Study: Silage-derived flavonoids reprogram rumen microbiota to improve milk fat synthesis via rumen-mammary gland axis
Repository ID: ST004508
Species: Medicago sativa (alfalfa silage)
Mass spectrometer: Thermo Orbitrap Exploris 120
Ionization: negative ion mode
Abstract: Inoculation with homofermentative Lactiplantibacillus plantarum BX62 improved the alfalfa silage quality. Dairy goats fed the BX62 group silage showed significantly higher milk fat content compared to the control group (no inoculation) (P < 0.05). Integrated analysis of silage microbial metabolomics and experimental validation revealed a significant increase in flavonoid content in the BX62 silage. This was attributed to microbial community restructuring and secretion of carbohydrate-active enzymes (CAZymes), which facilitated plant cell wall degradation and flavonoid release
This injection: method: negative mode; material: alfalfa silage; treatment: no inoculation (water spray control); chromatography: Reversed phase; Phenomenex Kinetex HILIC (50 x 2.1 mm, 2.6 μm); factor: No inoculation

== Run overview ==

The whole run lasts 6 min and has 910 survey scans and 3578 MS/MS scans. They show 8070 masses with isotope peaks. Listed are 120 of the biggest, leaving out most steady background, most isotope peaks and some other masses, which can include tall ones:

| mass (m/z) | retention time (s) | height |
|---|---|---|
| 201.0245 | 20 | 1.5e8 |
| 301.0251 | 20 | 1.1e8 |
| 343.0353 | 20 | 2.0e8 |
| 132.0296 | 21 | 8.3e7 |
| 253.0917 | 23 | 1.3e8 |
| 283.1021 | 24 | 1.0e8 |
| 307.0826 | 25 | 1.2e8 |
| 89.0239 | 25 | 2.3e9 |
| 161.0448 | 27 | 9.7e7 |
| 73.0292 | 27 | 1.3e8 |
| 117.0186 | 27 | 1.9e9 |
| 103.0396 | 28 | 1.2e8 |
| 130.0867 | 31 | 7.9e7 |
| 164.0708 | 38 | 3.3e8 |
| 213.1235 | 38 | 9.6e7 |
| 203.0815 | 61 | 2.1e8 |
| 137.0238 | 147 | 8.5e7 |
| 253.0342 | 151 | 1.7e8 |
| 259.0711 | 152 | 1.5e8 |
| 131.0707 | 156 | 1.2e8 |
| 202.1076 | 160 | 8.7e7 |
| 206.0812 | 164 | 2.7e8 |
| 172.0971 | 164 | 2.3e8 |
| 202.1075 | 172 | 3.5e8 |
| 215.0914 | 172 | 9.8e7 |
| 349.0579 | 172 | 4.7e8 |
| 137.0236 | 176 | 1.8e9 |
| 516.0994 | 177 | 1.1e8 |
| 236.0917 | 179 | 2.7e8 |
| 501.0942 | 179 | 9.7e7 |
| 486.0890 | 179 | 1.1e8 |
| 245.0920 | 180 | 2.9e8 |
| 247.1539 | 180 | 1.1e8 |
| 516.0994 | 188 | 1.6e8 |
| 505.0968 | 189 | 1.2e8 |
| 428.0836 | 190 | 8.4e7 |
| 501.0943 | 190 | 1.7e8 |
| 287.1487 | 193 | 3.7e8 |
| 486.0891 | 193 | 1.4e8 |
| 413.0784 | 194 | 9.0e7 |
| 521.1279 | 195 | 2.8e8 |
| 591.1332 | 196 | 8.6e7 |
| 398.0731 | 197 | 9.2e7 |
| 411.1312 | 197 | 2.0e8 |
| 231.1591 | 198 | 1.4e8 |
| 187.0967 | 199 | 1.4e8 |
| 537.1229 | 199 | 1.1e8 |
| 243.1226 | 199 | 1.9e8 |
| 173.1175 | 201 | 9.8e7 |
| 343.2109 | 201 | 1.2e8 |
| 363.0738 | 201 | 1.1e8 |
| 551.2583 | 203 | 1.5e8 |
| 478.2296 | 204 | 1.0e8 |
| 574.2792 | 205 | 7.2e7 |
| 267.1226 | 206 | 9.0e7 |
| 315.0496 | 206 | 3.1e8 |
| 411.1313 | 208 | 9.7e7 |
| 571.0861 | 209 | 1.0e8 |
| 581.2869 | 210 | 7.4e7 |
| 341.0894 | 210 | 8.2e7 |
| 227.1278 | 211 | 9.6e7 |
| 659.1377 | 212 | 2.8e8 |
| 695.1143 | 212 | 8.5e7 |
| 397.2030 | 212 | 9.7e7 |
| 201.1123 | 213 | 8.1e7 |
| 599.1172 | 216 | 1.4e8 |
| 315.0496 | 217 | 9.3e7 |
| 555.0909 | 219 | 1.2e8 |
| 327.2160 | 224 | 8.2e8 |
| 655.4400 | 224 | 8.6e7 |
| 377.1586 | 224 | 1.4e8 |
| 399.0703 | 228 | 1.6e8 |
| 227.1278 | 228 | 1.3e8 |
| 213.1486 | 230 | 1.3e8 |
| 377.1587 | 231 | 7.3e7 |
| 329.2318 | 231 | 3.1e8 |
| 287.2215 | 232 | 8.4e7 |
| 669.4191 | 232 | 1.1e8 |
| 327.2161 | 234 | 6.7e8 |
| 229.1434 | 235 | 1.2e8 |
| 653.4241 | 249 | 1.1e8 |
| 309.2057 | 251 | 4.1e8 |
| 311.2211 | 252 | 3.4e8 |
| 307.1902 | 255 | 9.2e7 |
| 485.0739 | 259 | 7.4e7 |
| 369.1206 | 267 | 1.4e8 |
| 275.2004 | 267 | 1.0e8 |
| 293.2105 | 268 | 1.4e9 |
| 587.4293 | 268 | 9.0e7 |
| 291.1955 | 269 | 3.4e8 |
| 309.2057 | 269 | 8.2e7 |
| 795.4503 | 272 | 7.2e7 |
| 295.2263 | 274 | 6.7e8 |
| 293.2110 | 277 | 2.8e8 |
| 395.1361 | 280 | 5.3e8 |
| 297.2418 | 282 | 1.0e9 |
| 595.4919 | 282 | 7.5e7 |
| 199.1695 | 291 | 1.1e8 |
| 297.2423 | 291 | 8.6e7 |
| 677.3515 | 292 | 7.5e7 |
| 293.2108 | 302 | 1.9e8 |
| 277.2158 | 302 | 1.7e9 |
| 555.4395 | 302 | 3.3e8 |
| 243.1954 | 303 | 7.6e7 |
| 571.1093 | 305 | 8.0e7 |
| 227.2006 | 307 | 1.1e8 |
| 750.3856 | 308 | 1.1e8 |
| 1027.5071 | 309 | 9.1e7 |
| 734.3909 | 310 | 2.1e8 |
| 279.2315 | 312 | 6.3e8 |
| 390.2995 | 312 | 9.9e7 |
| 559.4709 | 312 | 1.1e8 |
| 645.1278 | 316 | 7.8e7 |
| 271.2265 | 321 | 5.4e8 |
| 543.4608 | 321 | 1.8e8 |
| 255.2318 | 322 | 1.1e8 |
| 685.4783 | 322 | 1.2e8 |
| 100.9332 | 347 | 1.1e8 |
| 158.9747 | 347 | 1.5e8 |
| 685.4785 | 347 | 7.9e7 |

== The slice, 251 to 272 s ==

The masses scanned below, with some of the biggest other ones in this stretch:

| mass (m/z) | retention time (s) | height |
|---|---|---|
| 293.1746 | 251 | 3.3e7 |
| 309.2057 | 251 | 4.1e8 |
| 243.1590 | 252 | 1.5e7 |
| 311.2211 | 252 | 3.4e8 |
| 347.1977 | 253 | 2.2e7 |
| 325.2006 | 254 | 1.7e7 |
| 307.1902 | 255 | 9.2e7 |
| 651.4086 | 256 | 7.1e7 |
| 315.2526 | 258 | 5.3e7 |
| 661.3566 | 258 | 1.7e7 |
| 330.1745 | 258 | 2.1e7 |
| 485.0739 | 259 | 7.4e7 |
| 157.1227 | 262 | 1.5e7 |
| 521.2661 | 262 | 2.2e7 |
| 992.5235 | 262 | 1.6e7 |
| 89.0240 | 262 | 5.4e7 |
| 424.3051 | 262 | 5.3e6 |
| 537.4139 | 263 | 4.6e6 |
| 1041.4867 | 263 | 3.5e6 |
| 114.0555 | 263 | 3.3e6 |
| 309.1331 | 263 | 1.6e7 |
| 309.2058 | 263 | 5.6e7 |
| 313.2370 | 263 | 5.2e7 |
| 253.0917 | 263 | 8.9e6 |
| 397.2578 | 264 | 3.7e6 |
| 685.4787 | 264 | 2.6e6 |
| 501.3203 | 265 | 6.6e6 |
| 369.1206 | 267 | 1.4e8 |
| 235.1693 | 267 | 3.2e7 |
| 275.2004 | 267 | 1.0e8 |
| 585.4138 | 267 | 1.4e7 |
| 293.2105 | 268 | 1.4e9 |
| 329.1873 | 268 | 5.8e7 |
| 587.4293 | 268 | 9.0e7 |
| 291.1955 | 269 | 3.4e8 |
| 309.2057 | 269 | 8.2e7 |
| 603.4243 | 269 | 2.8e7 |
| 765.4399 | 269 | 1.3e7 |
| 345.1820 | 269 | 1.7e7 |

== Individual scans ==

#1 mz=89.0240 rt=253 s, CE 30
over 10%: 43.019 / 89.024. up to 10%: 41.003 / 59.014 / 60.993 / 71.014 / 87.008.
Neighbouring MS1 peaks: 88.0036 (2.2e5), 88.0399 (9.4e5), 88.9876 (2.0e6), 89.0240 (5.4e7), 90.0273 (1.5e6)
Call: Ion formula C3H5O3-; adduct and structure open. Estimated probability 1.00.
Peaks: 41.003: C2HO- (CH4O2 lost); 43.019: C2H3O- (CH2O2 lost); 60.993: CHO3- (C2H4 lost); 71.014: C3H3O2- (H2O lost); 89.024: C3H5O3- (precursor)

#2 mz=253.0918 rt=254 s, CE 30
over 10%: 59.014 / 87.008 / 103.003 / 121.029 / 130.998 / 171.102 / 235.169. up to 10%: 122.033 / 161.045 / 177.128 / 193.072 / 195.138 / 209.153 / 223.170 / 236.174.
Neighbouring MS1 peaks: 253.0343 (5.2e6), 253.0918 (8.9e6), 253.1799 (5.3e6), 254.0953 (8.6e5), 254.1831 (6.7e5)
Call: Tentative composition C9H17O8-. Estimated probability 0.81. The spectrum may be mixed.
Peaks: 59.014: C2H3O2-; 87.008: C3H3O3-; 103.003: C3H3O4-; 121.029: C7H5O2-; 130.998: C4H3O5-; 193.072: C7H13O6- (C2H4O2 lost)

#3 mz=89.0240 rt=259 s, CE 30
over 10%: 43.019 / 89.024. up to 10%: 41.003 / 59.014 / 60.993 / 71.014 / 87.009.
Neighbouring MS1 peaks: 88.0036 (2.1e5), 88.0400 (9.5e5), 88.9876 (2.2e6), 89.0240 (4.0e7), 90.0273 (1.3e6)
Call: Ion formula C3H5O3-; adduct and structure open. Possibly formed in the source. Estimated probability 1.00.
Peaks: 41.003: C2HO- (CH4O2 lost); 43.019: C2H3O- (CH2O2 lost); 60.993: CHO3- (C2H4 lost); 71.014: C3H3O2- (H2O lost); 89.024: C3H5O3- (precursor)

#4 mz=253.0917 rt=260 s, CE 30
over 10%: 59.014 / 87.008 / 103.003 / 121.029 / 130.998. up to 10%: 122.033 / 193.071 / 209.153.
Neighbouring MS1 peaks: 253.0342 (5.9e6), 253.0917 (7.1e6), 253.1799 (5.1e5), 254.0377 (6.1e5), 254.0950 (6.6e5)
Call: Ion formula C9H17O8-; adduct and structure open. Estimated probability 0.99.
Peaks: 59.014: C2H3O2-; 87.008: C3H3O3-; 103.003: C3H3O4-; 121.029: C7H5O2-; 130.998: C4H3O5-
Possible structures for C7H14O6 [M+CH3COO]- (probability): Quebrachitol, COC1C(O)C(O)C(O)C(O)C1O: 10%; Methyl beta-galactoside, COC1OC(CO)C(O)C(O)C1O: 4%; none of these: 86%

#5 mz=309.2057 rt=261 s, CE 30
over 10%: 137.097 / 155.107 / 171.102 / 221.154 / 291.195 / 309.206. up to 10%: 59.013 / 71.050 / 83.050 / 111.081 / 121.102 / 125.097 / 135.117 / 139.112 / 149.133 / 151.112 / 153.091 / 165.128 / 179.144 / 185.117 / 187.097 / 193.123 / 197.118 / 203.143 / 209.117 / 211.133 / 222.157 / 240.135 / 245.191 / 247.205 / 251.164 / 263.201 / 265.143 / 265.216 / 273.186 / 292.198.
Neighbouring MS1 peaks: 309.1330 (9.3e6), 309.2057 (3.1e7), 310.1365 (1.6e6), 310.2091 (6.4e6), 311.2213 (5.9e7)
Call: Ion formula C18H29O4-; adduct and structure open. Estimated probability 1.00.
Peaks: 59.013: C2H3O2-; 71.050: C4H7O-; 83.050: C5H7O-; 121.102: C9H13-; 137.097: C9H13O-; 139.112: C9H15O-; 153.091: C9H13O2-; 155.107: C9H15O2-; 171.102: C9H15O3-; 187.097: C9H15O4-; 193.123: C12H17O2-; 209.117: C12H17O3-; 211.133: C12H19O3- (C6H10O lost); 221.154: C14H21O2- (C4H8O2 lost); 247.205: C17H27O- (CH2O3 lost); 251.164: C15H23O3- (C3H6O lost); 263.201: C17H27O2- (CH2O2 lost); 265.216: C17H29O2- (CO2 lost); 291.195: C18H27O3- (H2O lost); 309.206: C18H29O4- (precursor)

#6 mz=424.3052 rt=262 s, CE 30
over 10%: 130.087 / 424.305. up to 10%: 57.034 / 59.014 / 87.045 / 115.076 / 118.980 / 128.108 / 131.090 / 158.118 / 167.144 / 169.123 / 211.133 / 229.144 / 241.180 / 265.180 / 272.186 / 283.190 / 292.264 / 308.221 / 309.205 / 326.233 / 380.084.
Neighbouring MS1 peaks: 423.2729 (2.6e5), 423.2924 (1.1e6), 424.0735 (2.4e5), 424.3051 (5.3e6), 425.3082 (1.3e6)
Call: Likely formula C24H43NO5 ([M-H]-, ion C24H42NO5-). Estimated probability 0.90.
Peaks: 87.045: C4H7O2-; 115.076: C6H11O2-; 130.087: C6H12NO2-; 158.118: C8H16NO2-; 211.133: C12H19O3-; 229.144: C12H21O4-; 241.180: C14H25O3-; 283.190: C16H27O4-; 292.264: C19H34NO-; 424.305: C24H42NO5- (precursor)

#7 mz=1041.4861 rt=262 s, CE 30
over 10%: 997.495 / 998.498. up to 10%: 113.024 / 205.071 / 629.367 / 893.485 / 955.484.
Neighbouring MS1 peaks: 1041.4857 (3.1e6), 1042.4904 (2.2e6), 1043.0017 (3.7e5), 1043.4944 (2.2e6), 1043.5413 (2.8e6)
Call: Likely formula C51H78O22 ([M-H]-, ion C51H77O22-). Estimated probability 0.99.
Peaks: 113.024: C5H5O3-; 997.495: C50H77O20- (CO2 lost)

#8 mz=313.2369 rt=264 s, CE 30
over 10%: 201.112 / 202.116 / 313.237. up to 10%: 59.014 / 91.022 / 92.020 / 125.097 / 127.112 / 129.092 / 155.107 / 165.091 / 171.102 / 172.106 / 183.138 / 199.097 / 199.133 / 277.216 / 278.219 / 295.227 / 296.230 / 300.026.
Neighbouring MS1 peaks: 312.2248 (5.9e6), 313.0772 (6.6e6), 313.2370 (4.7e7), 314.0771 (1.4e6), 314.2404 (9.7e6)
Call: Tentative: FA 18:1;O2 (C18H34O4, [M-H]-). The places of the oxygens and of any double bond are not determined. Class: fatty acid.
Peaks: 125.097: C8H13O-; 127.112: C8H15O-; 129.092: C7H13O2-; 155.107: C9H15O2-; 165.091: C10H13O2-; 171.102: C9H15O3-; 183.138: C11H19O2-; 199.097: C10H15O4-; 201.112: C10H17O4-; 277.216: C18H29O2- (2 H2O lost); 295.227: C18H31O3- (H2O lost); 313.237: C18H33O4- (precursor)

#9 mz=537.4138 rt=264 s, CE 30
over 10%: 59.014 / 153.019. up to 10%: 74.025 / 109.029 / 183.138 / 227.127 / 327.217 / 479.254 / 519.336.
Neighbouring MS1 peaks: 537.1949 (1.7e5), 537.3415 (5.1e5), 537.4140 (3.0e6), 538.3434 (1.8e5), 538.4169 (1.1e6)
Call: The ion is best explained as C32H57O6-.
Peaks: 59.014: C2H3O2-; 153.019: C7H5O4-; 183.138: C11H19O2-; 327.217: C18H31O5-

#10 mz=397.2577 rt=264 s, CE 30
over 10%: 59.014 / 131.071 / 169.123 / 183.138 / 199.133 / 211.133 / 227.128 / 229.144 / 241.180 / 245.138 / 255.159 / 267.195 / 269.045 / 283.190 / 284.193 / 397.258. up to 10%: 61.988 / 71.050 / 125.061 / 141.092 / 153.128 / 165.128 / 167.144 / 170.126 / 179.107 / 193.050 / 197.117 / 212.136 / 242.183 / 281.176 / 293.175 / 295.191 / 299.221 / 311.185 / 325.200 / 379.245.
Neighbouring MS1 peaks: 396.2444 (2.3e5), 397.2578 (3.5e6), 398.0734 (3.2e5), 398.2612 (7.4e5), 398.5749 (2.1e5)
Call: Likely formula C22H38O6 ([M-H]-, ion C22H37O6-). Estimated probability 0.99.
Peaks: 59.014: C2H3O2-; 71.050: C4H7O-; 125.061: C7H9O2-; 131.071: C6H11O3-; 153.128: C10H17O-; 167.144: C11H19O-; 169.123: C10H17O2-; 179.107: C11H15O2-; 183.138: C11H19O2-; 197.117: C11H17O3-; 199.133: C11H19O3-; 211.133: C12H19O3-; 227.128: C12H19O4-; 229.144: C12H21O4-; 241.180: C14H25O3-; 245.138: C12H21O5-; 255.159: C14H23O4-; 267.195: C16H27O3-; 283.190: C16H27O4-; 293.175: C17H25O4-; 295.191: C17H27O4-; 311.185: C17H27O5- (C5H10O lost); 397.258: C22H37O6- (precursor)

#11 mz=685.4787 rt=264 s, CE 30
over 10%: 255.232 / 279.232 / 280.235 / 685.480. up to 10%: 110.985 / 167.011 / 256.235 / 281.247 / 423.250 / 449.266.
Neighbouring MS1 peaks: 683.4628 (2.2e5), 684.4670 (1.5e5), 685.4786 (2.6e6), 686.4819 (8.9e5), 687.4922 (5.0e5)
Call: Likely formula C38H71O8P ([M-H]-, ion C38H70O8P-). Estimated probability 1.00. Likely class: Glycerophospholipids.
Peaks: 110.985: CH4O4P-; 255.232: C16H31O2-; 279.232: C18H31O2-; 685.480: C38H70O8P- (precursor)
Possible structures for C38H71O8P [M-H]- (probability): CCCCCC=CCC=CCCCCCCCC(=O)OCC(COP(=O)(O)OC)OC(=O)CCCCCCCCCCCCCCC (in silico): 13%; CCCCCCC=CCCCCCCCC(=O)OCC(COP(=O)(O)OC)OC(=O)CCCCCCCC=CCCCCCCCC: 11%; CCCCCCCC=CCCCCCCCC(=O)OCC(COP(=O)(O)OC)OC(=O)CCCCCCCC=CCCCCCCC: 4%; none of these: 72%

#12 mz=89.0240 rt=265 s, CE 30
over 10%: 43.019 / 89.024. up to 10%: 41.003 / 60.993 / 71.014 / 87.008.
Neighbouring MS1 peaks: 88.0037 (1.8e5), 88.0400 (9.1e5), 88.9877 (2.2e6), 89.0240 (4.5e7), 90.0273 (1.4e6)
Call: Ion formula C3H5O3-; adduct and structure open. Possibly formed in the source. Estimated probability 1.00.
Peaks: 41.003: C2HO- (CH4O2 lost); 43.019: C2H3O- (CH2O2 lost); 60.993: CHO3- (C2H4 lost); 71.014: C3H3O2- (H2O lost); 89.024: C3H5O3- (precursor)

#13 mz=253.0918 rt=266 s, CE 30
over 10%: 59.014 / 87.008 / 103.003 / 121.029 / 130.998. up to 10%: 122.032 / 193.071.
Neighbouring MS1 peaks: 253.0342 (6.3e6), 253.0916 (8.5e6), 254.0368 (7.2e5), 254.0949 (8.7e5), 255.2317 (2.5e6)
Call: Ion formula C9H17O8-; adduct and structure open. Estimated probability 0.99.
Peaks: 59.014: C2H3O2-; 87.008: C3H3O3-; 103.003: C3H3O4-; 121.029: C7H5O2-; 130.998: C4H3O5-
Possible structures for C7H14O6 [M+CH3COO]- (probability): Quebrachitol, COC1C(O)C(O)C(O)C(O)C1O: 10%; Methyl beta-galactoside, COC1OC(CO)C(O)C(O)C1O: 4%; none of these: 86%

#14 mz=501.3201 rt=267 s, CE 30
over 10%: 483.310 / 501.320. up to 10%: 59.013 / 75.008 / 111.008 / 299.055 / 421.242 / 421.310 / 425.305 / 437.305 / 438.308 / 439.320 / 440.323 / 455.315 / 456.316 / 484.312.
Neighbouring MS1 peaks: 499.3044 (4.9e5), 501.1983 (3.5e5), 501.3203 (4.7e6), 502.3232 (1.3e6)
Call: Ion formula C30H45O6-; adduct and structure open. Estimated probability 0.99. Likely class: Prenol lipids.
Peaks: 59.013: C2H3O2-; 75.008: C2H3O3-; 111.008: C5H3O3-; 421.310: C29H41O2- (CH4O4 lost); 425.305: C28H41O3- (C2H4O3 lost); 437.305: C29H41O3- (CH2O2 + H2O lost); 439.320: C29H43O3- (CH2O3 lost); 455.315: C29H43O4- (CH2O2 lost); 483.310: C30H43O5- (H2O lost); 501.320: C30H45O6- (precursor)

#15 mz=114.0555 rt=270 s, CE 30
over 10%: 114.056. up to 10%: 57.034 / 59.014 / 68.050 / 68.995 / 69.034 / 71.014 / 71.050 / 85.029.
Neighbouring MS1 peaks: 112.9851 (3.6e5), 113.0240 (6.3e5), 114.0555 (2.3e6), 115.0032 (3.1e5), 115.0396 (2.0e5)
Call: Ion formula C5H8NO2-; adduct and structure open. Estimated probability 1.00. Likely class: Carboxylic acids and derivatives.
Peaks: 57.034: C3H5O- (C2H3NO lost); 59.014: C2H3O2- (C3H5N lost); 68.050: C4H6N- (CH2O2 lost); 69.034: C4H5O- (CH3NO lost); 71.014: C3H3O2- (C2H5N lost); 71.050: C4H7O- (HNCO lost); 85.029: C4H5O2- (CH3N lost); 114.056: C5H8NO2- (precursor)

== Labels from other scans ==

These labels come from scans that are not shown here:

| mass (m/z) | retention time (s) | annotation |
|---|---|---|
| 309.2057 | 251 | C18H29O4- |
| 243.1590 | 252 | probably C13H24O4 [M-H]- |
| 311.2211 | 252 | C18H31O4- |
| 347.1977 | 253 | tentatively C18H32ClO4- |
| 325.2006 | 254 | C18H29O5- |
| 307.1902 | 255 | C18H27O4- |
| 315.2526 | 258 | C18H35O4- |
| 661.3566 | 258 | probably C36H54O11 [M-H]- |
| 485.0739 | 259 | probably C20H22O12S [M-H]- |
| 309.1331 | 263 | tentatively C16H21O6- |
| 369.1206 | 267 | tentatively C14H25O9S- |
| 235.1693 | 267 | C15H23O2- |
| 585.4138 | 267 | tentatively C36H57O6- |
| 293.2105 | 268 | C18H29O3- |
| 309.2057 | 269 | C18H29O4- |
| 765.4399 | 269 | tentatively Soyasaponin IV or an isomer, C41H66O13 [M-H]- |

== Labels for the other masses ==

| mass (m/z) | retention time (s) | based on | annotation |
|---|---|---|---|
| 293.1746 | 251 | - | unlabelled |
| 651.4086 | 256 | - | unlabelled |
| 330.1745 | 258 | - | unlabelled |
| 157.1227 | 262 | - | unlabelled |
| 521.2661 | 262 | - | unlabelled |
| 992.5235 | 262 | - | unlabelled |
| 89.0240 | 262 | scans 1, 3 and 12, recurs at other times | C3H5O3- (perhaps background, or a peak's tail) |
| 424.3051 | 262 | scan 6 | probably C24H43NO5 [M-H]- |
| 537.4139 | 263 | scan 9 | C32H57O6- |
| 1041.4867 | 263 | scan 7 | probably C51H78O22 [M-H]- |
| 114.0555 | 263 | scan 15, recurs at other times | C5H8NO2- (perhaps background, or a peak's tail) |
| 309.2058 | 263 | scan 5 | C18H29O4- |
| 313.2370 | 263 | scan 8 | tentatively FA 18:1;O2 or an isomer, C18H34O4 [M-H]- |
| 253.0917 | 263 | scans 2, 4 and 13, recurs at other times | tentatively C9H17O8- (the spectrum may be mixed) (perhaps background, or a peak's tail) |
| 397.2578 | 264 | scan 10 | probably C22H38O6 [M-H]- |
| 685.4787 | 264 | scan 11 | probably C38H71O8P [M-H]- |
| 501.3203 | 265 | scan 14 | C30H45O6- |
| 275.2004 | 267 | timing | probably [M-H-H2O]- of the molecule that gives 293.2105 (C18H30O3) |
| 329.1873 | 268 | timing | probably [M+Cl]- of the molecule that gives 293.2105 (C18H30O3) |
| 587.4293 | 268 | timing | probably [2M-H]- of the molecule that gives 293.2105 (C18H30O3) |
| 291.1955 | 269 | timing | probably [M-H-H2O]- of the molecule that gives 309.2057 (C18H30O4) |
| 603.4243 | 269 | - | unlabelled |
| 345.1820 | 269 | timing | probably [M+Cl]- of the molecule that gives 309.2057 (C18H30O4) |

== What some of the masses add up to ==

- At 268 s, 4 masses probably come from one molecule, C18H30O3: 293.2105 [M-H]-, 329.1873 [M+Cl]-, 275.2004 [M-H-H2O]- and 587.4293 [2M-H]-.
- At 269 s, 3 masses probably come from one molecule, C18H30O4: 309.2057 [M-H]-, 345.1820 [M+Cl]- and 291.1955 [M-H-H2O]-.